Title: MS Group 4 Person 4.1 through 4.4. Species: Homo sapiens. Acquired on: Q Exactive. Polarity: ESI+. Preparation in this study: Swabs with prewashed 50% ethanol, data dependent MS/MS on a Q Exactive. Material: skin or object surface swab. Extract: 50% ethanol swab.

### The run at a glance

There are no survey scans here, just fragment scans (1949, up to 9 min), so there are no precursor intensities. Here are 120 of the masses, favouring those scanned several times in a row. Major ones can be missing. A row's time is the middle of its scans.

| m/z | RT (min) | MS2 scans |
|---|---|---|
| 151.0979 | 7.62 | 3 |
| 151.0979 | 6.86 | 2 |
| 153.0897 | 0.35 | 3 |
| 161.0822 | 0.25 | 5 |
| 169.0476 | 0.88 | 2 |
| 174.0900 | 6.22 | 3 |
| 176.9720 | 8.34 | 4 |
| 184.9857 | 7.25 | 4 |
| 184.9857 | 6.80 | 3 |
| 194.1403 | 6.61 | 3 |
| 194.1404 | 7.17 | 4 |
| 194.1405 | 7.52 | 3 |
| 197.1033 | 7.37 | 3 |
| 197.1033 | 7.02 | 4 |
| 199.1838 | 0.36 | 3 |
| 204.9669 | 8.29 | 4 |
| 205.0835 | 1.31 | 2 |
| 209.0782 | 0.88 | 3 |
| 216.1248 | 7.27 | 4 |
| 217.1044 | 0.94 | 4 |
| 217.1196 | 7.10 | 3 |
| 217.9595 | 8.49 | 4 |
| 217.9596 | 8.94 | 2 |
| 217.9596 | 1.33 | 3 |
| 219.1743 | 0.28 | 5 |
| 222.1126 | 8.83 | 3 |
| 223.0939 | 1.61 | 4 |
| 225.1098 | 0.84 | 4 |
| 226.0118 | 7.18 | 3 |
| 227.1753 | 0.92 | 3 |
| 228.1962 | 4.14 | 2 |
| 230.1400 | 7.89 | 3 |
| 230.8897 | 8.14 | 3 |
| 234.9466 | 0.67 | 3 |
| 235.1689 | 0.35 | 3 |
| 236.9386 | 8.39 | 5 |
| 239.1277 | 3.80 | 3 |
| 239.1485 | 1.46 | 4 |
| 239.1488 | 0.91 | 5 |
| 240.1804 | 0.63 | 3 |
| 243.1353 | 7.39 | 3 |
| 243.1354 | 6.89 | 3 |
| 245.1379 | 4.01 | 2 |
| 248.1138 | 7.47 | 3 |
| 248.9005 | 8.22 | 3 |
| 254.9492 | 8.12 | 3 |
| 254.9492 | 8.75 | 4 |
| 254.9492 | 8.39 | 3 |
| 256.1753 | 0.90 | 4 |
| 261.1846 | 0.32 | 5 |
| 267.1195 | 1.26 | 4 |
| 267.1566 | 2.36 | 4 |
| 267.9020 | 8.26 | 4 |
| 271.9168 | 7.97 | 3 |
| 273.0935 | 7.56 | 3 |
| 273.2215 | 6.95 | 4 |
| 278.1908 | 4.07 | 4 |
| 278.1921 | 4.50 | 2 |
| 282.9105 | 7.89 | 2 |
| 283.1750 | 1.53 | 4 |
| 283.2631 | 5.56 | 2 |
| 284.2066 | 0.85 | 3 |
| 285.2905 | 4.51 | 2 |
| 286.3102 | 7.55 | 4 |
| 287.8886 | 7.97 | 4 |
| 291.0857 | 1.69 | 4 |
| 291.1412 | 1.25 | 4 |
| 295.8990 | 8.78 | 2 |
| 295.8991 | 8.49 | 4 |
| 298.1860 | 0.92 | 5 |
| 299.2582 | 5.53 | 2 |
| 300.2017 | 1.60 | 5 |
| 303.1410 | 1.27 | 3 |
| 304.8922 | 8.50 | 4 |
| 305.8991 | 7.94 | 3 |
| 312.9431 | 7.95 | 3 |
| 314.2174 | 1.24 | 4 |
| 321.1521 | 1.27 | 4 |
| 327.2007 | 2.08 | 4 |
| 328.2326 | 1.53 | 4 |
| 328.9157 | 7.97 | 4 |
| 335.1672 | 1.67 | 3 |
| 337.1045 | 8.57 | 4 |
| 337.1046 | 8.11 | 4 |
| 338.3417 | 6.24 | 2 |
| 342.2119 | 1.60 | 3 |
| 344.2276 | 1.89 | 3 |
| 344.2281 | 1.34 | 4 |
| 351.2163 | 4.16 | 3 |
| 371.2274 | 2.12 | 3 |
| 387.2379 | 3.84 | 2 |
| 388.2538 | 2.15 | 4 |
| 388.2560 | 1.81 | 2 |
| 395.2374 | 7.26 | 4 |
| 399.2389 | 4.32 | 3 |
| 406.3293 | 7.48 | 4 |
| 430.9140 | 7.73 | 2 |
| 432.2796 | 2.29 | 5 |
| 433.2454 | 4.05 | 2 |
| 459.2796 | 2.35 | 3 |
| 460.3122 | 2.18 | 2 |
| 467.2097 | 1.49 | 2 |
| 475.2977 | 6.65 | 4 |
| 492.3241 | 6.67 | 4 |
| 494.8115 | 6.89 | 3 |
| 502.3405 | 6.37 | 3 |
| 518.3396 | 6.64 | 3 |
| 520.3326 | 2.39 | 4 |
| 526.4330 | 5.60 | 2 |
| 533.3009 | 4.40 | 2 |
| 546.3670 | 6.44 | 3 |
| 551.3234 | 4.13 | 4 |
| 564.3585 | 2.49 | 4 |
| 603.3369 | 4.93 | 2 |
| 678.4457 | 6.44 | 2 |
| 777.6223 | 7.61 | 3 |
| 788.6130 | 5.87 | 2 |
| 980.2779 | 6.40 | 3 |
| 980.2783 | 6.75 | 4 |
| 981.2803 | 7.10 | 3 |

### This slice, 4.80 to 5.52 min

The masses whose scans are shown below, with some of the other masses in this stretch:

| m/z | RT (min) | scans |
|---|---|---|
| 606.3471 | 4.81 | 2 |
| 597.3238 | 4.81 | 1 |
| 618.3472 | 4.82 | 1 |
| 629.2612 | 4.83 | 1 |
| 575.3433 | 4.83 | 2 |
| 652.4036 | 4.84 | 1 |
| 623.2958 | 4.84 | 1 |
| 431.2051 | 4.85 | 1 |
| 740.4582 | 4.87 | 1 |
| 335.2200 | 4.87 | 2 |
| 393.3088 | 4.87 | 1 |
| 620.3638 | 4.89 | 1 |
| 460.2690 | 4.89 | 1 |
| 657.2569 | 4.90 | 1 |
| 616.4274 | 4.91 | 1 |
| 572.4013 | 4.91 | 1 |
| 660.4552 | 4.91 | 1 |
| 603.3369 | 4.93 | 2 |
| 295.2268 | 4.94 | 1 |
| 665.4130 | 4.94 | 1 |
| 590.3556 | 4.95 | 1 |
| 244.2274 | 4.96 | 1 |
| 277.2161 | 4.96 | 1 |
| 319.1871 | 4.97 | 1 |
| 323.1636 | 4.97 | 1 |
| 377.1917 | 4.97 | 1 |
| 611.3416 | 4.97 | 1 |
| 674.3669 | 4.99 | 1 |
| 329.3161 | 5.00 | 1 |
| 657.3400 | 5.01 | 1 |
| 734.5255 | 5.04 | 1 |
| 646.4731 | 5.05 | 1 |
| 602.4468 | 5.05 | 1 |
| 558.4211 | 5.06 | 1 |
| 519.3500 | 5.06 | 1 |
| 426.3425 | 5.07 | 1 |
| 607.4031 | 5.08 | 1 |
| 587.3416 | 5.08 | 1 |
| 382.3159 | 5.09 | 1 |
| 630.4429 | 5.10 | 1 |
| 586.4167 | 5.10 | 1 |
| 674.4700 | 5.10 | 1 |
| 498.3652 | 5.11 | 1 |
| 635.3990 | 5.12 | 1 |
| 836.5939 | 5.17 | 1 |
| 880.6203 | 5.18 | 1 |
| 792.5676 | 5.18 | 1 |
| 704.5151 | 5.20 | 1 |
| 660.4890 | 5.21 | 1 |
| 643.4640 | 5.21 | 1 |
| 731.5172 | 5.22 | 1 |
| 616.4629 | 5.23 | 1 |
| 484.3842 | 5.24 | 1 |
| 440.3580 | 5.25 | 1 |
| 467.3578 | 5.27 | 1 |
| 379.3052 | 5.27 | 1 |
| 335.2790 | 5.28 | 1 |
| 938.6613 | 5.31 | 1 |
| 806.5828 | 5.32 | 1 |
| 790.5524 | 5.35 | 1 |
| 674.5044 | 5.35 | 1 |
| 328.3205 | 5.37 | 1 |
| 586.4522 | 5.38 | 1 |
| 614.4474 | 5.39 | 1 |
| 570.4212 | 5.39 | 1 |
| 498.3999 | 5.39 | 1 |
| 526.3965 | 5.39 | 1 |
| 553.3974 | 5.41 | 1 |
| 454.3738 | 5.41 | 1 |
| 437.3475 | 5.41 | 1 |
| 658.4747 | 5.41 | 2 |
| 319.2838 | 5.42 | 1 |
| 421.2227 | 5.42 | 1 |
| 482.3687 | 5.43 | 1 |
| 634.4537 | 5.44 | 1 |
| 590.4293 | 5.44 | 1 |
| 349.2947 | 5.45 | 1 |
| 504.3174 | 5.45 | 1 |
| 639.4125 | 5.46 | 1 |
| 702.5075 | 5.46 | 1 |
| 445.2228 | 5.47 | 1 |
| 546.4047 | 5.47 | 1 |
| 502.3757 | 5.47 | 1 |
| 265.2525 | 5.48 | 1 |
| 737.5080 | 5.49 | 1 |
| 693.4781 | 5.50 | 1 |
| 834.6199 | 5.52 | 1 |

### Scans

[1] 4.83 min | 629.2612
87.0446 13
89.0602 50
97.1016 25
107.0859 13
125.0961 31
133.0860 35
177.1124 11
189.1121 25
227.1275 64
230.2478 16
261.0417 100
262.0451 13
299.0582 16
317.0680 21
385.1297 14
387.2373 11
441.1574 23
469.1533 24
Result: Low-mass fragments fit 107.0859 C8H11+, 97.1016 C7H13+, 89.0602 C4H9O2+, 87.0446 C4H7O2+. Often a marker: 89.0602 (polyethylene glycol unit); isomers are possible.

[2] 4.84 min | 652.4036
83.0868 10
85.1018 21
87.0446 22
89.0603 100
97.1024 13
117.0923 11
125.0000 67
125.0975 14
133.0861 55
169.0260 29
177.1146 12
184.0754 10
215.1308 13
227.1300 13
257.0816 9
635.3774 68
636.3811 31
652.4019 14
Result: Best ion formula, uncertain: C35H58NO10+. The call may need more than this one scan.
Peak formulas, by exact mass: 652.4019 = precursor | 635.3774 = C35H55O10+ (loss of NH3) | 257.0816 = C15H13O4+ | 227.1300 = C15H17NO+• | 215.1308 = C14H17NO+• | 184.0754 = C12H10NO+ | 97.1024 = C7H13+ | 87.0446 = C4H7O2+ | 85.1018 = C6H13+

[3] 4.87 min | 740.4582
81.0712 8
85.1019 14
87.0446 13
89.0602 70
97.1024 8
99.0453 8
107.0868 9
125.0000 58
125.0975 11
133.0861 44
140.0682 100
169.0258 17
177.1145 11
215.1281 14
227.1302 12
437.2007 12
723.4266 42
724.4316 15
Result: Low-mass fragments fit 89.0602 C4H9O2+, 87.0446 C4H7O2+, 85.1019 C6H13+. Often a marker: 89.0602 (polyethylene glycol unit); isomers are possible.

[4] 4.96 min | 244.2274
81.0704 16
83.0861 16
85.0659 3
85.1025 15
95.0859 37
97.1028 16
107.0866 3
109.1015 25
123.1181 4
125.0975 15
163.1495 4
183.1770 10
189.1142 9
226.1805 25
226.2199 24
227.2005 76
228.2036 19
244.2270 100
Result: Ion formula C14H30NO2+; adduct and structure open. Another ion of the same compound would help confirm this.
Peak formulas, by exact mass: 244.2270 = precursor | 227.2005 = C14H27O2+ (loss of NH3) | 163.1495 = C12H19+ | 109.1015 = C8H13+ | 107.0866 = C8H11+ | 95.0859 = C7H11+ | 85.0659 = C5H9O+ | 83.0861 = C6H11+ | 81.0704 = C6H9+

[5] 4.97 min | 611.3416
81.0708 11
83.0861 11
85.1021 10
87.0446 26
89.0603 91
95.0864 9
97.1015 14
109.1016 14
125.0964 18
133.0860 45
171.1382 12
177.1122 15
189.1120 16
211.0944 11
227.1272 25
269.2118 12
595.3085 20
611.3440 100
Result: Best ion formula, uncertain: C30H52NaO11+. Another ion of the same compound would help confirm this.
Peak formulas, by exact mass: 611.3440 = precursor | 595.3085 = C29H48NaO11+ (loss of CH4) | 269.2118 = C16H29O3+ | 211.0944 = C9H16NaO4+ | 189.1120 = C9H17O4+ | 177.1122 = C8H17O4+ | 171.1382 = C10H19O2+ | 125.0964 = C8H13O+ | 109.1016 = C8H13+ | 97.1015 = C7H13+ | 95.0864 = C7H11+ | 89.0603 = C4H9O2+ | 87.0446 = C4H7O2+ | 85.1021 = C6H13+ | 83.0861 = C6H11+ | 81.0708 = C6H9+

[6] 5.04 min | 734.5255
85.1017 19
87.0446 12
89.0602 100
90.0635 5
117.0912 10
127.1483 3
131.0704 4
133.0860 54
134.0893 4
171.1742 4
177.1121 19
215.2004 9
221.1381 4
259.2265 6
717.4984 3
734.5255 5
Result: Likely formula C35H72O14 ([M+NH4]+, ion C35H76NO14+). Likely class: Organooxygen compounds.
Chance of each structure for C35H72O14 [M+NH4]+: CCCCCCCCCOCCOCCOCCOCCOCCOCCOCCOCCOCCOCCOCCOCCOCCO, p=0.48 | none of these, p=0.52
Peak formulas, by exact mass: 734.5255 = precursor | 259.2265 = C15H31O3+ | 221.1381 = C10H21O5+ | 215.2004 = C13H27O2+ | 177.1121 = C8H17O4+ | 171.1742 = C11H23O+ | 117.0912 = C6H13O2+ | 89.0602 = C4H9O2+ | 87.0446 = C4H7O2+ | 85.1017 = C6H13+

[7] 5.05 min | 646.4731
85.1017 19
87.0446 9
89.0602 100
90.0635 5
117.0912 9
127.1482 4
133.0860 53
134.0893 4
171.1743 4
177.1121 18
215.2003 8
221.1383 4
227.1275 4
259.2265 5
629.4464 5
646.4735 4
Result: Tentatively CCCCCCCCCOCCOCCOCCOCCOCCOCCOCCOCCOCCOCCOCCO or a related isomer (C31H64O12, [M+NH4]+).
Chance of each structure for C31H64O12 [M+NH4]+: CCCCCCCCCOCCOCCOCCOCCOCCOCCOCCOCCOCCOCCOCCO, p=0.36 | none of these, p=0.64
Peak formulas, by exact mass: 646.4735 = precursor | 629.4464 = C31H65O12+ (loss of NH3) | 259.2265 = C15H31O3+ | 215.2003 = C13H27O2+ | 177.1121 = C8H17O4+ | 171.1743 = C11H23O+ | 127.1482 = C9H19+ | 117.0912 = C6H13O2+ | 89.0602 = C4H9O2+ | 87.0446 = C4H7O2+ | 85.1017 = C6H13+

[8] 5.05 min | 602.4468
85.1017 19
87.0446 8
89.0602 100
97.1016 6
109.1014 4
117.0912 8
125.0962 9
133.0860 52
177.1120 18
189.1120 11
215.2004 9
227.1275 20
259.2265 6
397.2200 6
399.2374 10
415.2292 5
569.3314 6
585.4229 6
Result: Likely formula C29H60O11 ([M+NH4]+, ion C29H64NO11+). Likely class: Organooxygen compounds.
Chance of each structure for C29H60O11 [M+NH4]+: CCCCCCCCCOCCOCCOCCOCCOCCOCCOCCOCCOCCOCCO, p=0.49 | none of these, p=0.51
Peak formulas, by exact mass: 585.4229 = C29H61O11+ (loss of NH3) | 259.2265 = C15H31O3+ | 227.1275 = C12H19O4+ | 215.2004 = C13H27O2+ | 189.1120 = C9H17O4+ | 177.1120 = C8H17O4+ | 125.0962 = C8H13O+ | 117.0912 = C6H13O2+ | 109.1014 = C8H13+ | 97.1016 = C7H13+ | 89.0602 = C4H9O2+ | 87.0446 = C4H7O2+ | 85.1017 = C6H13+

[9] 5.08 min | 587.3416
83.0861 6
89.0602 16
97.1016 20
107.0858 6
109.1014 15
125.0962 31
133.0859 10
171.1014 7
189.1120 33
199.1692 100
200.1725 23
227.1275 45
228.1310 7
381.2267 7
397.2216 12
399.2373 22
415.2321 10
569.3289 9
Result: Ion formula C30H51O11+; adduct and structure open. Another ion of the same compound would help confirm this.
Peak formulas, by exact mass: 415.2321 = C21H35O8+ | 399.2373 = C21H35O7+ | 397.2216 = C21H33O7+ | 381.2267 = C21H33O6+ | 227.1275 = C12H19O4+ | 199.1692 = C12H23O2+ | 189.1120 = C9H17O4+ | 171.1014 = C9H15O3+ | 125.0962 = C8H13O+ | 109.1014 = C8H13+ | 107.0858 = C8H11+ | 97.1016 = C7H13+ | 89.0602 = C4H9O2+ | 83.0861 = C6H11+

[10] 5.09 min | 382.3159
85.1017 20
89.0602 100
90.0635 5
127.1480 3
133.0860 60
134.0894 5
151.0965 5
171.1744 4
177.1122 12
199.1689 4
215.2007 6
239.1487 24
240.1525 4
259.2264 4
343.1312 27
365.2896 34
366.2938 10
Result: Likely formula C19H40O6 ([M+NH4]+, ion C19H44NO6+). Likely class: Organooxygen compounds.
Peak formulas, by exact mass: 365.2896 = C19H41O6+ (loss of NH3) | 239.1487 = C10H23O6+ | 177.1122 = C8H17O4+ | 151.0965 = C6H15O4+ | 89.0602 = C4H9O2+ | 85.1017 = C6H13+

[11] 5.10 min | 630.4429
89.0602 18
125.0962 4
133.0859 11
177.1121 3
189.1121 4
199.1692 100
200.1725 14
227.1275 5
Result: [M+NH4]+ of C30H60O12; best candidate, uncertain: CCCCCCCCCC(=O)OCCOCCOCCOCCOCCOCCOCCOCCOCCOCCO.
Chance of each structure for C30H60O12 [M+NH4]+: CCCCCCCCCC(=O)OCCOCCOCCOCCOCCOCCOCCOCCOCCOCCO, p=0.59 | none of these, p=0.41
Peak formulas, by exact mass: 227.1275 = C12H19O4+ | 199.1692 = C12H23O2+ | 189.1121 = C9H17O4+ | 89.0602 = C4H9O2+

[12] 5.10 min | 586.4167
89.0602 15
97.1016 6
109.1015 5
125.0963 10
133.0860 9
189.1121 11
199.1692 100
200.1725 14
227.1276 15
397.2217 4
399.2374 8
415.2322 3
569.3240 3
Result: [M+NH4]+ of C28H56O11, probably CCCCCCCCCC(=O)OCCOCCOCCOCCOCCOCCOCCOCCOCCO. Likely class: Fatty Acyls.
Chance of each structure for C28H56O11 [M+NH4]+: CCCCCCCCCC(=O)OCCOCCOCCOCCOCCOCCOCCOCCOCCO, p=0.74 | none of these, p=0.26
Peak formulas, by exact mass: 227.1276 = C12H19O4+ | 199.1692 = C12H23O2+ (*CCOC(=O)CCCCCCCCC) | 189.1121 = C9H17O4+ | 125.0963 = C8H13O+ | 109.1015 = C8H13+ | 97.1016 = C7H13+ | 89.0602 = C4H9O2+ (*CCOCCO)

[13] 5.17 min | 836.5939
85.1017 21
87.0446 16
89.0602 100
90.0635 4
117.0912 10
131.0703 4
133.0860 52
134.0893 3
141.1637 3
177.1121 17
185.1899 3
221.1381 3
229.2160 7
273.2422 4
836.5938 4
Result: Likely formula C40H82O16 ([M+NH4]+, ion C40H86NO16+). Likely class: Organooxygen compounds.
Chance of each structure for C40H82O16 [M+NH4]+: CCCCCCCCCCOCCOCCOCCOCCOCCOCCOCCOCCOCCOCCOCCOCCOCCOCCOCCO, p=0.43 | none of these, p=0.57
Peak formulas, by exact mass: 836.5938 = precursor | 273.2422 = C16H33O3+ | 229.2160 = C14H29O2+ | 177.1121 = C8H17O4+ | 117.0912 = C6H13O2+ | 89.0602 = C4H9O2+ | 87.0446 = C4H7O2+ | 85.1017 = C6H13+

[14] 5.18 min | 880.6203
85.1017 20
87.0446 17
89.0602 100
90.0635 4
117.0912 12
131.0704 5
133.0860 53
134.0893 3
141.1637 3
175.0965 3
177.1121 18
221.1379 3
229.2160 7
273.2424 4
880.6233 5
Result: Likely formula C42H86O17 ([M+NH4]+, ion C42H90NO17+). Likely class: Organooxygen compounds.
Peak formulas, by exact mass: 880.6233 = precursor | 273.2424 = C16H33O3+ | 229.2160 = C14H29O2+ | 177.1121 = C8H17O4+ | 131.0704 = C6H11O3+ | 117.0912 = C6H13O2+ | 89.0602 = C4H9O2+ | 87.0446 = C4H7O2+ | 85.1017 = C6H13+

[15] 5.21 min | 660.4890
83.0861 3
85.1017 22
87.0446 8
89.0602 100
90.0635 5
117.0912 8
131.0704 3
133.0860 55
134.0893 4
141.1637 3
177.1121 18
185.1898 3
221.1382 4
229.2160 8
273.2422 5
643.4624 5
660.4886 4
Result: Tentatively CCCCCCCCCCOCCOCCOCCOCCOCCOCCOCCOCCOCCOCCOCCO or a related isomer (C32H66O12, [M+NH4]+). Likely class: Organooxygen compounds.
Peak formulas, by exact mass: 660.4886 = precursor | 643.4624 = C32H67O12+ (loss of NH3) | 273.2422 = C16H33O3+ | 229.2160 = C14H29O2+ | 221.1382 = C10H21O5+ | 177.1121 = C8H17O4+ | 117.0912 = C6H13O2+ | 89.0602 = C4H9O2+ | 87.0446 = C4H7O2+ | 85.1017 = C6H13+

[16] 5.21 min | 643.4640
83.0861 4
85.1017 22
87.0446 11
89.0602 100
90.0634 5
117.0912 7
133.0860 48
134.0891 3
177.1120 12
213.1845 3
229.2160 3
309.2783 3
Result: Appears at about the same time as scan 15, and the two masses fit one molecule, C32H66O12, as [M+NH4]+ there and [M+H]+ here. So this ion is probably C32H67O12+.
Peak formulas, by exact mass: 177.1120 = C8H17O4+ | 117.0912 = C6H13O2+ | 89.0602 = C4H9O2+ | 87.0446 = C4H7O2+ | 85.1017 = C6H13+

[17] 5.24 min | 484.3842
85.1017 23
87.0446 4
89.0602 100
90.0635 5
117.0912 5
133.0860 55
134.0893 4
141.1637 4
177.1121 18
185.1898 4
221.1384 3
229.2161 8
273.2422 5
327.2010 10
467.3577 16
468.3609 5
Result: Tentatively CCCCCCCCCCOCCOCCOCCOCCOCCOCCOCCO or a related isomer (C24H50O8, [M+NH4]+). Likely class: Organooxygen compounds.
Peak formulas, by exact mass: 467.3577 = C24H51O8+ (loss of NH3) | 327.2010 = C14H31O8+ | 229.2161 = C14H29O2+ | 177.1121 = C8H17O4+ | 141.1637 = C10H21+ | 117.0912 = C6H13O2+ | 89.0602 = C4H9O2+ | 85.1017 = C6H13+

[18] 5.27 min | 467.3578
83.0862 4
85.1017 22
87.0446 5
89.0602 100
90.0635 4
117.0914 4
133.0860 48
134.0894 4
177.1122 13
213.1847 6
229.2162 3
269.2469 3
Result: Appears at about the same time as scan 17, and the two masses fit one molecule, C24H50O8, as [M+NH4]+ there and [M+H]+ here. The ion is then C24H51O8+.
Chance of each structure for C24H50O8 [M+H]+: CCCCCCCCCCOCCOCCOCCOCCOCCOCCOCCO, p=0.47 | none of these, p=0.53
Peak formulas, by exact mass: 213.1847 = C13H25O2+ | 177.1122 = C8H17O4+ | 117.0914 = C6H13O2+ | 89.0602 = C4H9O2+ | 87.0446 = C4H7O2+ | 85.1017 = C6H13+

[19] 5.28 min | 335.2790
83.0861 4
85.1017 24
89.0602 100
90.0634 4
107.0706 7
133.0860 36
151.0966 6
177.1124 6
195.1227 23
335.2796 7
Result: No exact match. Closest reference: Tetraethyleneglycol monobutyl ether, CCCCOCCOCCOCCOCCO ([M+H]+ 251.1853), shifted by +84.0939 (+C6H12). Ion C18H39O5+, neutral C18H38O5. The link is tentative.
Peak formulas, by exact mass: 335.2796 = precursor | 195.1227 = C8H19O5+ | 151.0966 = C6H15O4+ | 107.0706 = C4H11O3+ | 83.0861 = C6H11+

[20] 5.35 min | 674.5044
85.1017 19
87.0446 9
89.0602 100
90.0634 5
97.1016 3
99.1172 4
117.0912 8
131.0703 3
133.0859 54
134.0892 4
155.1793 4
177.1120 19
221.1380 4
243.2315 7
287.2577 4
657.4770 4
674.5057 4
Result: Likely formula C33H68O12 ([M+NH4]+, ion C33H72NO12+). Likely class: Organooxygen compounds.
Chance of each structure for C33H68O12 [M+NH4]+: CCCCCCCCCCCOCCOCCOCCOCCOCCOCCOCCOCCOCCOCCOCCO, p=0.60 | none of these, p=0.40
Peak formulas, by exact mass: 674.5057 = precursor | 657.4770 = C33H69O12+ (loss of NH3) | 243.2315 = C15H31O2+ | 221.1380 = C10H21O5+ | 177.1120 = C8H17O4+ | 117.0912 = C6H13O2+ | 89.0602 = C4H9O2+ | 87.0446 = C4H7O2+ | 85.1017 = C6H13+

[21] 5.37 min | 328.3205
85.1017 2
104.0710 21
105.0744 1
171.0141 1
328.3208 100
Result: Ion formula C20H42NO2+; adduct and structure open.
Peak formulas, by exact mass: 328.3208 = precursor | 104.0710 = C4H10NO2+ | 85.1017 = C6H13+

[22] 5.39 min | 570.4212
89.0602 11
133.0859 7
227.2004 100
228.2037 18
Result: [M+NH4]+ of C28H56O10; probably CCCCCCCCCCCC(=O)OCCOCCOCCOCCOCCOCCOCCOCCO or a near isomer. Likely class: Fatty Acyls.
Peak formulas, by exact mass: 227.2004 = C14H27O2+ | 89.0602 = C4H9O2+

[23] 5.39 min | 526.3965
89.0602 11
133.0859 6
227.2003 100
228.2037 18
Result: [M+NH4]+ of C26H52O9; probably CCCCCCCCCCCC(=O)OCCOCCOCCOCCOCCOCCOCCO or a near isomer. Likely class: Fatty Acyls.
Peak formulas, by exact mass: 227.2003 = C14H27O2+ | 89.0602 = C4H9O2+

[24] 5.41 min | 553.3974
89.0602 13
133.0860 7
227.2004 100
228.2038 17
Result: Appears at about the same time as scan 22, and together they fit one molecule, C28H56O10, as [M+NH4]+ there and [M+H]+ here. Without that clue: Low-mass fragments fit 89.0602 C4H9O2+. Formula candidates: C27H58N2O7P+ 0.19.

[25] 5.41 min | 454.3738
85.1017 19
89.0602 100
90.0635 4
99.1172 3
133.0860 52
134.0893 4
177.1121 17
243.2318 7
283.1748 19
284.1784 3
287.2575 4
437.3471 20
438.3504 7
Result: Tentatively CCCCCCCCCCCOCCOCCOCCOCCOCCOCCO or a related isomer (C23H48O7, [M+NH4]+). Likely class: Organooxygen compounds.
Peak formulas, by exact mass: 437.3471 = C23H49O7+ (loss of NH3) | 283.1748 = C12H27O7+ | 243.2318 = C15H31O2+ | 177.1121 = C8H17O4+ | 89.0602 = C4H9O2+ | 85.1017 = C6H13+

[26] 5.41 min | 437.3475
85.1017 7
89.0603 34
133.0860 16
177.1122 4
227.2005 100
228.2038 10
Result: Appears at about the same time as scan 25, and the two masses fit one molecule, C23H48O7, as [M+NH4]+ there and [M+H]+ here. So this ion is probably C23H49O7+.
Chance of each structure for C23H48O7 [M+H]+: CCCCCCCCCCCOCCOCCOCCOCCOCCOCCO, p=0.47 | none of these, p=0.53
Peak formulas, by exact mass: 227.2005 = C14H27O2+ | 177.1122 = C8H17O4+ | 89.0603 = C4H9O2+ | 85.1017 = C6H13+

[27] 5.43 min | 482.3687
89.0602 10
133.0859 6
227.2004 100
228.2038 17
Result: [M+NH4]+ of C24H48O8; probably CCCCCCCCCCCC(=O)OCCOCCOCCOCCOCCOCCO or a near isomer. Likely class: Fatty Acyls.
Peak formulas, by exact mass: 227.2004 = C14H27O2+ | 89.0602 = C4H9O2+

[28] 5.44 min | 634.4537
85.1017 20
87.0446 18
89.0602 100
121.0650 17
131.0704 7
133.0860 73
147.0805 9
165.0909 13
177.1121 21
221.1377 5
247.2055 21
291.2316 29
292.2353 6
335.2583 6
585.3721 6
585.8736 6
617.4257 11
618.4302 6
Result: Nonoxynol-9, C33H60O10, [M+NH4]+, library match (level 2). SMILES CCCCCCCCCc1ccc(OCCOCCOCCOCCOCCOCCOCCOCCOCCO)cc1. Compound class: Benzenoids > Phenol ethers.
Peak formulas, by exact mass: 617.4257 = C33H61O10+ (loss of NH3) | 335.2583 = C21H35O3+ (*CCOCCOCCOc1ccc(CCCCCCCCC)cc1) | 291.2316 = C19H31O2+ (*CCOCCOc1ccc(CCCCCCCCC)cc1) | 247.2055 = C17H27O+ (*CCOc1ccc(CCCCCCCCC)cc1) | 221.1377 = C10H21O5+ (*CCOCCOCCOCCOCCO) | 177.1121 = C8H17O4+ (*CCOCCOCCOCCO) | 165.0909 = C10H13O2+ | 147.0805 = C10H11O+ | 131.0704 = C6H11O3+ | 121.0650 = C8H9O+ | 89.0602 = C4H9O2+ (*CCOCCO) | 87.0446 = C4H7O2+ | 85.1017 = C6H13+ (*CCCCCC)

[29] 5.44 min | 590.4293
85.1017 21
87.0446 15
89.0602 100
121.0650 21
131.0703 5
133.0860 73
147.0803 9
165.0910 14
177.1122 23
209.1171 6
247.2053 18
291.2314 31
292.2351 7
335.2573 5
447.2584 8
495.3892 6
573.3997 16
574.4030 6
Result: Tentatively CCCCCCCCCc1ccc(OCCOCCOCCOCCOCCOCCOCCOCCO)cc1 or a related isomer (C31H56O9, [M+NH4]+). Likely class: Phenol ethers.
Chance of each structure for C31H56O9 [M+NH4]+: CCCCCCCCCc1ccc(OCCOCCOCCOCCOCCOCCOCCOCCO)cc1, p=0.30 | CCCCCCC(C)(C)c1ccc(OCCOCCOCCOCCOCCOCCOCCOCCO)cc1, p=0.20 | none of these, p=0.50
Peak formulas, by exact mass: 573.3997 = C31H57O9+ (loss of NH3) | 495.3892 = C26H55O8+ (loss of C5H5NO) | 447.2584 = C22H39O9+ | 291.2314 = C19H31O2+ | 247.2053 = C17H27O+ | 209.1171 = C12H17O3+ | 165.0910 = C10H13O2+ | 147.0803 = C10H11O+ | 131.0703 = C6H11O3+ | 121.0650 = C8H9O+ | 87.0446 = C4H7O2+ | 85.1017 = C6H13+

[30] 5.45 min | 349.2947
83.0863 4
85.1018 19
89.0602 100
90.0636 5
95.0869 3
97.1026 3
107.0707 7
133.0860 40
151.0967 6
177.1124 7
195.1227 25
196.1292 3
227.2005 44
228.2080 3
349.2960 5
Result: Likely formula C19H40O5 ([M+H]+, ion C19H41O5+). Likely class: Organooxygen compounds.
Peak formulas, by exact mass: 349.2960 = precursor | 195.1227 = C8H19O5+ | 151.0967 = C6H15O4+ | 107.0707 = C4H11O3+ | 85.1018 = C6H13+ | 83.0863 = C6H11+

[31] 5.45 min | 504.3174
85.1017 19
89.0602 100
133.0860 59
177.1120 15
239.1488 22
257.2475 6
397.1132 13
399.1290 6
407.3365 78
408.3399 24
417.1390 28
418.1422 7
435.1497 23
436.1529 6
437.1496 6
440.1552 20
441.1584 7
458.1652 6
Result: Likely formula C22H46O9S ([M+NH4]+, ion C22H50NO9S+). Likely class: Organic sulfuric acids and derivatives.
Chance of each structure for C22H46O9S [M+NH4]+: C12-alkyl-5-ethoxy-sulfate, CCCCCCCCCCCCOCCOCCOCCOCCOCCOS(=O)(=O)O, p=0.27 | none of these, p=0.73
Peak formulas, by exact mass: 407.3365 = C22H47O6+ (loss of H3NO3S) | 257.2475 = C16H33O2+ | 239.1488 = C10H23O6+ | 177.1120 = C8H17O4+ | 89.0602 = C4H9O2+ | 85.1017 = C6H13+

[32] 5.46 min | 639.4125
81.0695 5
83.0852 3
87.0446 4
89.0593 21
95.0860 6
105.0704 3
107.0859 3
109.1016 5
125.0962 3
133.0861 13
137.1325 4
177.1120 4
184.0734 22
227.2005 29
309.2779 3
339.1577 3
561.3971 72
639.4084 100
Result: Elutes with scan 28, and together they fit one molecule, C33H60O10, as [M+NH4]+ there and [M+Na]+ here. From this scan alone: Low-mass fragments fit 137.1325 C10H17+, 109.1016 C8H13+, 95.0860 C7H11+, 89.0593 C4H9O2+, 87.0446 C4H7O2+, 81.0695 C6H9+. Often a marker: 89.0593 (polyethylene glycol unit); isomers are possible.

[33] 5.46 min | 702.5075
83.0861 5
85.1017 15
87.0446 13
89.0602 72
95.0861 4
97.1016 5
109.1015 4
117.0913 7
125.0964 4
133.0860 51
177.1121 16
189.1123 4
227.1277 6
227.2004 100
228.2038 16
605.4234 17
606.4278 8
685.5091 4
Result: Best ion formula, uncertain: C35H73O13+. What was isolated is the M+1 isotope of that ion.

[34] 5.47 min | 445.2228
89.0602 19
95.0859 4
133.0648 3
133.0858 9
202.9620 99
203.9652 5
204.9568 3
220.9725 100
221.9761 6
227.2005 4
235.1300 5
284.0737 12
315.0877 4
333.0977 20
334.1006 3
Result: [M+Na]+ of C20H38O7S, probably Docusate, CCCCC(CC)COC(=O)CC(C(=O)OCC(CC)CCCC)S(=O)(=O)O. Likely class: Fatty Acyls.
Chance of each structure for C20H38O7S [M+Na]+: Docusate, CCCCC(CC)COC(=O)CC(C(=O)OCC(CC)CCCC)S(=O)(=O)O, p=0.71 | 1,4-dioctoxy-1,4-dioxobutane-2-sulfonic acid, CCCCCCCCOC(=O)CC(C(=O)OCCCCCCCC)S(=O)(=O)O, p=0.06 | none of these, p=0.23
Peak formulas, by exact mass: 333.0977 = C12H22NaO7S+ | 315.0877 = C12H20NaO6S+ | 235.1300 = C12H20NaO3+ | 220.9725 = C4H6NaO7S+ | 202.9620 = C4H4NaO6S+ | 89.0602 = C4H9O2+

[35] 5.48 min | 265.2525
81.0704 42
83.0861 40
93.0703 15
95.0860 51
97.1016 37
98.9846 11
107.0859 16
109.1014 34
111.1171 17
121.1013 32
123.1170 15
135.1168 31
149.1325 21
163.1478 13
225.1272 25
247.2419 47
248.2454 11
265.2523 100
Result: Ion formula C18H33O+; adduct and structure open.
Peak formulas, by exact mass: 265.2523 = precursor | 247.2419 = C18H31+ (loss of H2O) | 163.1478 = C12H19+ | 149.1325 = C11H17+ | 135.1168 = C10H15+ | 123.1170 = C9H15+ | 121.1013 = C9H13+ | 111.1171 = C8H15+ | 109.1014 = C8H13+ | 107.0859 = C8H11+ | 97.1016 = C7H13+ | 95.0860 = C7H11+ | 93.0703 = C7H9+ | 83.0861 = C6H11+ | 81.0704 = C6H9+

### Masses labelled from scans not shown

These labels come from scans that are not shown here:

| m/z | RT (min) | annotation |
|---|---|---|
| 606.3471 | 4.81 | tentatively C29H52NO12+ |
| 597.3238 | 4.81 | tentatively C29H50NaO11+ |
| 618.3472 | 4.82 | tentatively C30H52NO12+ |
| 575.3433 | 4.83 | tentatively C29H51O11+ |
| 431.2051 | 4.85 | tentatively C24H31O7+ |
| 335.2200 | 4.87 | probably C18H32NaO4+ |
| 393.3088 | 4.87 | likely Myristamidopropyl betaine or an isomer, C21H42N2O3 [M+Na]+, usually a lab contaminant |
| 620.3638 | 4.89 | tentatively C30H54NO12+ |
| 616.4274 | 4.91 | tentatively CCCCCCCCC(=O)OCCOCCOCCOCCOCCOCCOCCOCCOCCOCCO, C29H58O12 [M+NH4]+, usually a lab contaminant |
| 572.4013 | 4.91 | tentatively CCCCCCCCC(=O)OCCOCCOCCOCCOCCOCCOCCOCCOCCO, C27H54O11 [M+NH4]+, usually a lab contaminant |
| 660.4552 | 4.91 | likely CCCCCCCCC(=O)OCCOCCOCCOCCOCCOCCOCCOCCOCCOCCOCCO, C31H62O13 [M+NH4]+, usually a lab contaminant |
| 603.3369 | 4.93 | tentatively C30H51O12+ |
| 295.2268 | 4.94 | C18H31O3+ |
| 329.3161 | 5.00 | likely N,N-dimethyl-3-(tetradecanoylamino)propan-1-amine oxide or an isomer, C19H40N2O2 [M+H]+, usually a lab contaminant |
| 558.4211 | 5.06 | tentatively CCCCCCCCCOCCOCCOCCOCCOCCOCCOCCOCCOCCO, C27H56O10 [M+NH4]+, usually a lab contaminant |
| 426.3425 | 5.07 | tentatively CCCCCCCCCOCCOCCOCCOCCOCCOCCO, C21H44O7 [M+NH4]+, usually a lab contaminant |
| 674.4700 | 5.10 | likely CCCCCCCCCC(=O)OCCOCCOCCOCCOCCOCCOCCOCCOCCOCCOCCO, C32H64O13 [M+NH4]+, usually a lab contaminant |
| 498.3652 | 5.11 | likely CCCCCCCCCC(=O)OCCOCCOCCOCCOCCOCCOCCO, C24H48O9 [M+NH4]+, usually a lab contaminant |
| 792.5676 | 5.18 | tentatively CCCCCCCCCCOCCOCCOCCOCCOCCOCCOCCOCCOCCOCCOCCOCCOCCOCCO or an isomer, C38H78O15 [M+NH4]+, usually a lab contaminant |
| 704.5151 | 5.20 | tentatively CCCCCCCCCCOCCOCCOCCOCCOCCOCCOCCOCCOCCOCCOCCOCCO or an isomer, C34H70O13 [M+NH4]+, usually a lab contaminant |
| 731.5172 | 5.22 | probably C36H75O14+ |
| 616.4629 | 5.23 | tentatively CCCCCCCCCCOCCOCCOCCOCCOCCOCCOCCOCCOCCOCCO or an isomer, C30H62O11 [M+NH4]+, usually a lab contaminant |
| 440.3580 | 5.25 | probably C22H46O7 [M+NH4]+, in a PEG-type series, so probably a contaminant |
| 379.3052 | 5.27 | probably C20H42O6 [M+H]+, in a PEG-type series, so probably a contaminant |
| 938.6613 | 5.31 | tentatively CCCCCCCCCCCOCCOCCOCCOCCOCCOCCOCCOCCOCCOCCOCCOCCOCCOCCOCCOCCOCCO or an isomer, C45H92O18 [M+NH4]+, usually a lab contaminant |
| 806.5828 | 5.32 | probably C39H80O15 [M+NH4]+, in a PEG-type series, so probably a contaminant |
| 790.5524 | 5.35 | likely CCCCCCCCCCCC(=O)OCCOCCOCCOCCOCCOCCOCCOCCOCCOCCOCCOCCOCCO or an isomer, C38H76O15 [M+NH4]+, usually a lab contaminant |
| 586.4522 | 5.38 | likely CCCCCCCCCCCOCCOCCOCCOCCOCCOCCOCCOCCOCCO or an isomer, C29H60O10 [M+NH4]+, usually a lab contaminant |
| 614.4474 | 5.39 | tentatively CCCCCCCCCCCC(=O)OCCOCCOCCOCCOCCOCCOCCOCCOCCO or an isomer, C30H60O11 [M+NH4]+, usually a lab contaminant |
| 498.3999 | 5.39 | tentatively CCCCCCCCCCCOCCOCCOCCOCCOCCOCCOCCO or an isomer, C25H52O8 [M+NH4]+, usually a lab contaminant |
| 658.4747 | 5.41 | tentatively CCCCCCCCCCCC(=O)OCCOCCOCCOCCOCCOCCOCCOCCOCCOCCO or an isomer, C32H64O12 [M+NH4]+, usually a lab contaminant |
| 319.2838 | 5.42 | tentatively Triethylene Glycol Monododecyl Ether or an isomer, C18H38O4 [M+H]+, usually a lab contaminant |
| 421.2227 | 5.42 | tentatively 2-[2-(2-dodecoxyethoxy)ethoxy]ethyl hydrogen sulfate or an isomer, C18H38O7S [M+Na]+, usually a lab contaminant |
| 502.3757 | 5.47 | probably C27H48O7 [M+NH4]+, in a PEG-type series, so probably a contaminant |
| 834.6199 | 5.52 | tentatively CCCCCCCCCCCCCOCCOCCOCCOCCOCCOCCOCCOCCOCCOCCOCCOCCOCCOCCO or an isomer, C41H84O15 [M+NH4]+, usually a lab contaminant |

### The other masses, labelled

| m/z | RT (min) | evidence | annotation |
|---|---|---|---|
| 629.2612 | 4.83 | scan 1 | not assigned |
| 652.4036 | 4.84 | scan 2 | tentatively C35H58NO10+ |
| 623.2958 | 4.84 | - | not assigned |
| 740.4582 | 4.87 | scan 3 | not assigned |
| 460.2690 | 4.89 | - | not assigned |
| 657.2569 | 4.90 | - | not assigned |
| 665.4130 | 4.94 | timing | probably [M+Na]+ of the molecule that gives 660.4552 (C31H62O13), usually a lab contaminant |
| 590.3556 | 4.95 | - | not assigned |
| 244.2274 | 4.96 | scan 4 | probably C14H30NO2+ |
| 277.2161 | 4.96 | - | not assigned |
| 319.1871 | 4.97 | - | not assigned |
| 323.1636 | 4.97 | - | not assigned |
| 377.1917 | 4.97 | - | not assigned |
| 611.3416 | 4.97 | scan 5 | tentatively C30H52NaO11+ |
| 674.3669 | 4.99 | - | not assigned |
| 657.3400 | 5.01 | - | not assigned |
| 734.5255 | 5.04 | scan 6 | probably C35H72O14 [M+NH4]+, in a PEG-type series, so probably a contaminant |
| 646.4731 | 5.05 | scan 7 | tentatively CCCCCCCCCOCCOCCOCCOCCOCCOCCOCCOCCOCCOCCOCCO or an isomer, C31H64O12 [M+NH4]+, usually a lab contaminant |
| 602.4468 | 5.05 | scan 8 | probably C29H60O11 [M+NH4]+, in a PEG-type series, so probably a contaminant |
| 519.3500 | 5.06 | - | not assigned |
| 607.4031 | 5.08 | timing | probably [M+Na]+ of the molecule that gives 602.4468 (C29H60O11), in a PEG-type series, so probably a contaminant |
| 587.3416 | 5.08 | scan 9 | probably C30H51O11+ |
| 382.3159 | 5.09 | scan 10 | probably C19H40O6 [M+NH4]+, in a PEG-type series, so probably a contaminant |
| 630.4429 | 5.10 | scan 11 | tentatively CCCCCCCCCC(=O)OCCOCCOCCOCCOCCOCCOCCOCCOCCOCCO, C30H60O12 [M+NH4]+, usually a lab contaminant |
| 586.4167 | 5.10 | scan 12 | likely CCCCCCCCCC(=O)OCCOCCOCCOCCOCCOCCOCCOCCOCCO, C28H56O11 [M+NH4]+, usually a lab contaminant |
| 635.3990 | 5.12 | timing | probably [M+Na]+ of the molecule that gives 630.4429 (C30H60O12), usually a lab contaminant |
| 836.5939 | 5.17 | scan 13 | probably C40H82O16 [M+NH4]+, in a PEG-type series, so probably a contaminant |
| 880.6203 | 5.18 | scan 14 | probably C42H86O17 [M+NH4]+, in a PEG-type series, so probably a contaminant |
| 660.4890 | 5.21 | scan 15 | tentatively CCCCCCCCCCOCCOCCOCCOCCOCCOCCOCCOCCOCCOCCOCCO or an isomer, C32H66O12 [M+NH4]+, usually a lab contaminant |
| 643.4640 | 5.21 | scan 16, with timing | probably [M+H]+ of the molecule that gives 660.4890 (tentatively CCCCCCCCCCOCCOCCOCCOCCOCCOCCOCCOCCOCCOCCOCCO or an isomer), usually a lab contaminant |
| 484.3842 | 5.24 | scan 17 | tentatively CCCCCCCCCCOCCOCCOCCOCCOCCOCCOCCO or an isomer, C24H50O8 [M+NH4]+, usually a lab contaminant |
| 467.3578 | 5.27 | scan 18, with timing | probably [M+H]+ of the molecule that gives 484.3842 (tentatively CCCCCCCCCCOCCOCCOCCOCCOCCOCCOCCO or an isomer), usually a lab contaminant |
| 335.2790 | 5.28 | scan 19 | probably C18H38O5 [M+H]+, in a PEG-type series, so probably a contaminant |
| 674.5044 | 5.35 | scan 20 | probably C33H68O12 [M+NH4]+, in a PEG-type series, so probably a contaminant |
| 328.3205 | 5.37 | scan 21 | C20H42NO2+ |
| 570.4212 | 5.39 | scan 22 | likely CCCCCCCCCCCC(=O)OCCOCCOCCOCCOCCOCCOCCOCCO or an isomer, C28H56O10 [M+NH4]+, usually a lab contaminant |
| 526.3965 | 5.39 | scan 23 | likely CCCCCCCCCCCC(=O)OCCOCCOCCOCCOCCOCCOCCO or an isomer, C26H52O9 [M+NH4]+, usually a lab contaminant |
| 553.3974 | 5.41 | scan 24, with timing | probably [M+H]+ of the molecule that gives 570.4212 (likely CCCCCCCCCCCC(=O)OCCOCCOCCOCCOCCOCCOCCOCCO or an isomer), usually a lab contaminant |
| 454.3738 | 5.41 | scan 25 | tentatively CCCCCCCCCCCOCCOCCOCCOCCOCCOCCO or an isomer, C23H48O7 [M+NH4]+, usually a lab contaminant |
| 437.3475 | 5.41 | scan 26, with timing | probably [M+H]+ of the molecule that gives 454.3738 (tentatively CCCCCCCCCCCOCCOCCOCCOCCOCCOCCO or an isomer), usually a lab contaminant |
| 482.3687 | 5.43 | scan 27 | likely CCCCCCCCCCCC(=O)OCCOCCOCCOCCOCCOCCO or an isomer, C24H48O8 [M+NH4]+, usually a lab contaminant |
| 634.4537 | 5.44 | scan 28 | putatively Nonoxynol-9, C33H60O10 [M+NH4]+, usually a lab contaminant |
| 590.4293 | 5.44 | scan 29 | tentatively CCCCCCCCCc1ccc(OCCOCCOCCOCCOCCOCCOCCOCCO)cc1 or an isomer, C31H56O9 [M+NH4]+, usually a lab contaminant |
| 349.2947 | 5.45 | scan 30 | probably C19H40O5 [M+H]+ |
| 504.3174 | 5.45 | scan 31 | probably C22H46O9S [M+NH4]+ |
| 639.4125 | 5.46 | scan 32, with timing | probably [M+Na]+ of the molecule that gives 634.4537 (putatively Nonoxynol-9), usually a lab contaminant |
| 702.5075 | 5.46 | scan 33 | perhaps an isotope peak of C35H73O13+ |
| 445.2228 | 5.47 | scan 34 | likely Docusate, C20H38O7S [M+Na]+, usually a lab contaminant |
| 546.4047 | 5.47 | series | likely an ethoxylated polymer, one of a series 44.026 Da apart in neutral mass |
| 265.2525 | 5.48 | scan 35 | C18H33O+ |
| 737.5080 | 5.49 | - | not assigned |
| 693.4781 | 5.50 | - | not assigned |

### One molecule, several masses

- At 4.91 min, 2 masses probably come from one molecule, likely CCCCCCCCC(=O)OCCOCCOCCOCCOCCOCCOCCOCCOCCOCCOCCO (C31H62O13), usually a lab contaminant: 660.4552 [M+NH4]+ and 665.4130 [M+Na]+.
- At 5.05 min, 2 masses probably come from one molecule, C29H60O11, in a PEG-type series, so probably a contaminant: 602.4468 [M+NH4]+ and 607.4031 [M+Na]+.
- At 5.10 min, 2 masses probably come from one molecule, tentatively CCCCCCCCCC(=O)OCCOCCOCCOCCOCCOCCOCCOCCOCCOCCO (C30H60O12), usually a lab contaminant: 630.4429 [M+NH4]+ and 635.3990 [M+Na]+.
- At 5.21 min, 2 masses probably come from one molecule, tentatively CCCCCCCCCCOCCOCCOCCOCCOCCOCCOCCOCCOCCOCCOCCO or an isomer (C32H66O12), usually a lab contaminant: 660.4890 [M+NH4]+ and 643.4640 [M+H]+.
- At 5.24 min, 2 masses probably come from one molecule, tentatively CCCCCCCCCCOCCOCCOCCOCCOCCOCCOCCO or an isomer (C24H50O8), usually a lab contaminant: 484.3842 [M+NH4]+ and 467.3578 [M+H]+.
- At 5.39 min, 2 masses probably come from one molecule, likely CCCCCCCCCCCC(=O)OCCOCCOCCOCCOCCOCCOCCOCCO or an isomer (C28H56O10), usually a lab contaminant: 570.4212 [M+NH4]+ and 553.3974 [M+H]+.
- At 5.41 min, 2 masses probably come from one molecule, tentatively CCCCCCCCCCCOCCOCCOCCOCCOCCOCCO or an isomer (C23H48O7), usually a lab contaminant: 454.3738 [M+NH4]+ and 437.3475 [M+H]+.
- At 5.44 min, 2 masses probably come from one molecule, putatively Nonoxynol-9 (C33H60O10), usually a lab contaminant: 634.4537 [M+NH4]+ and 639.4125 [M+Na]+.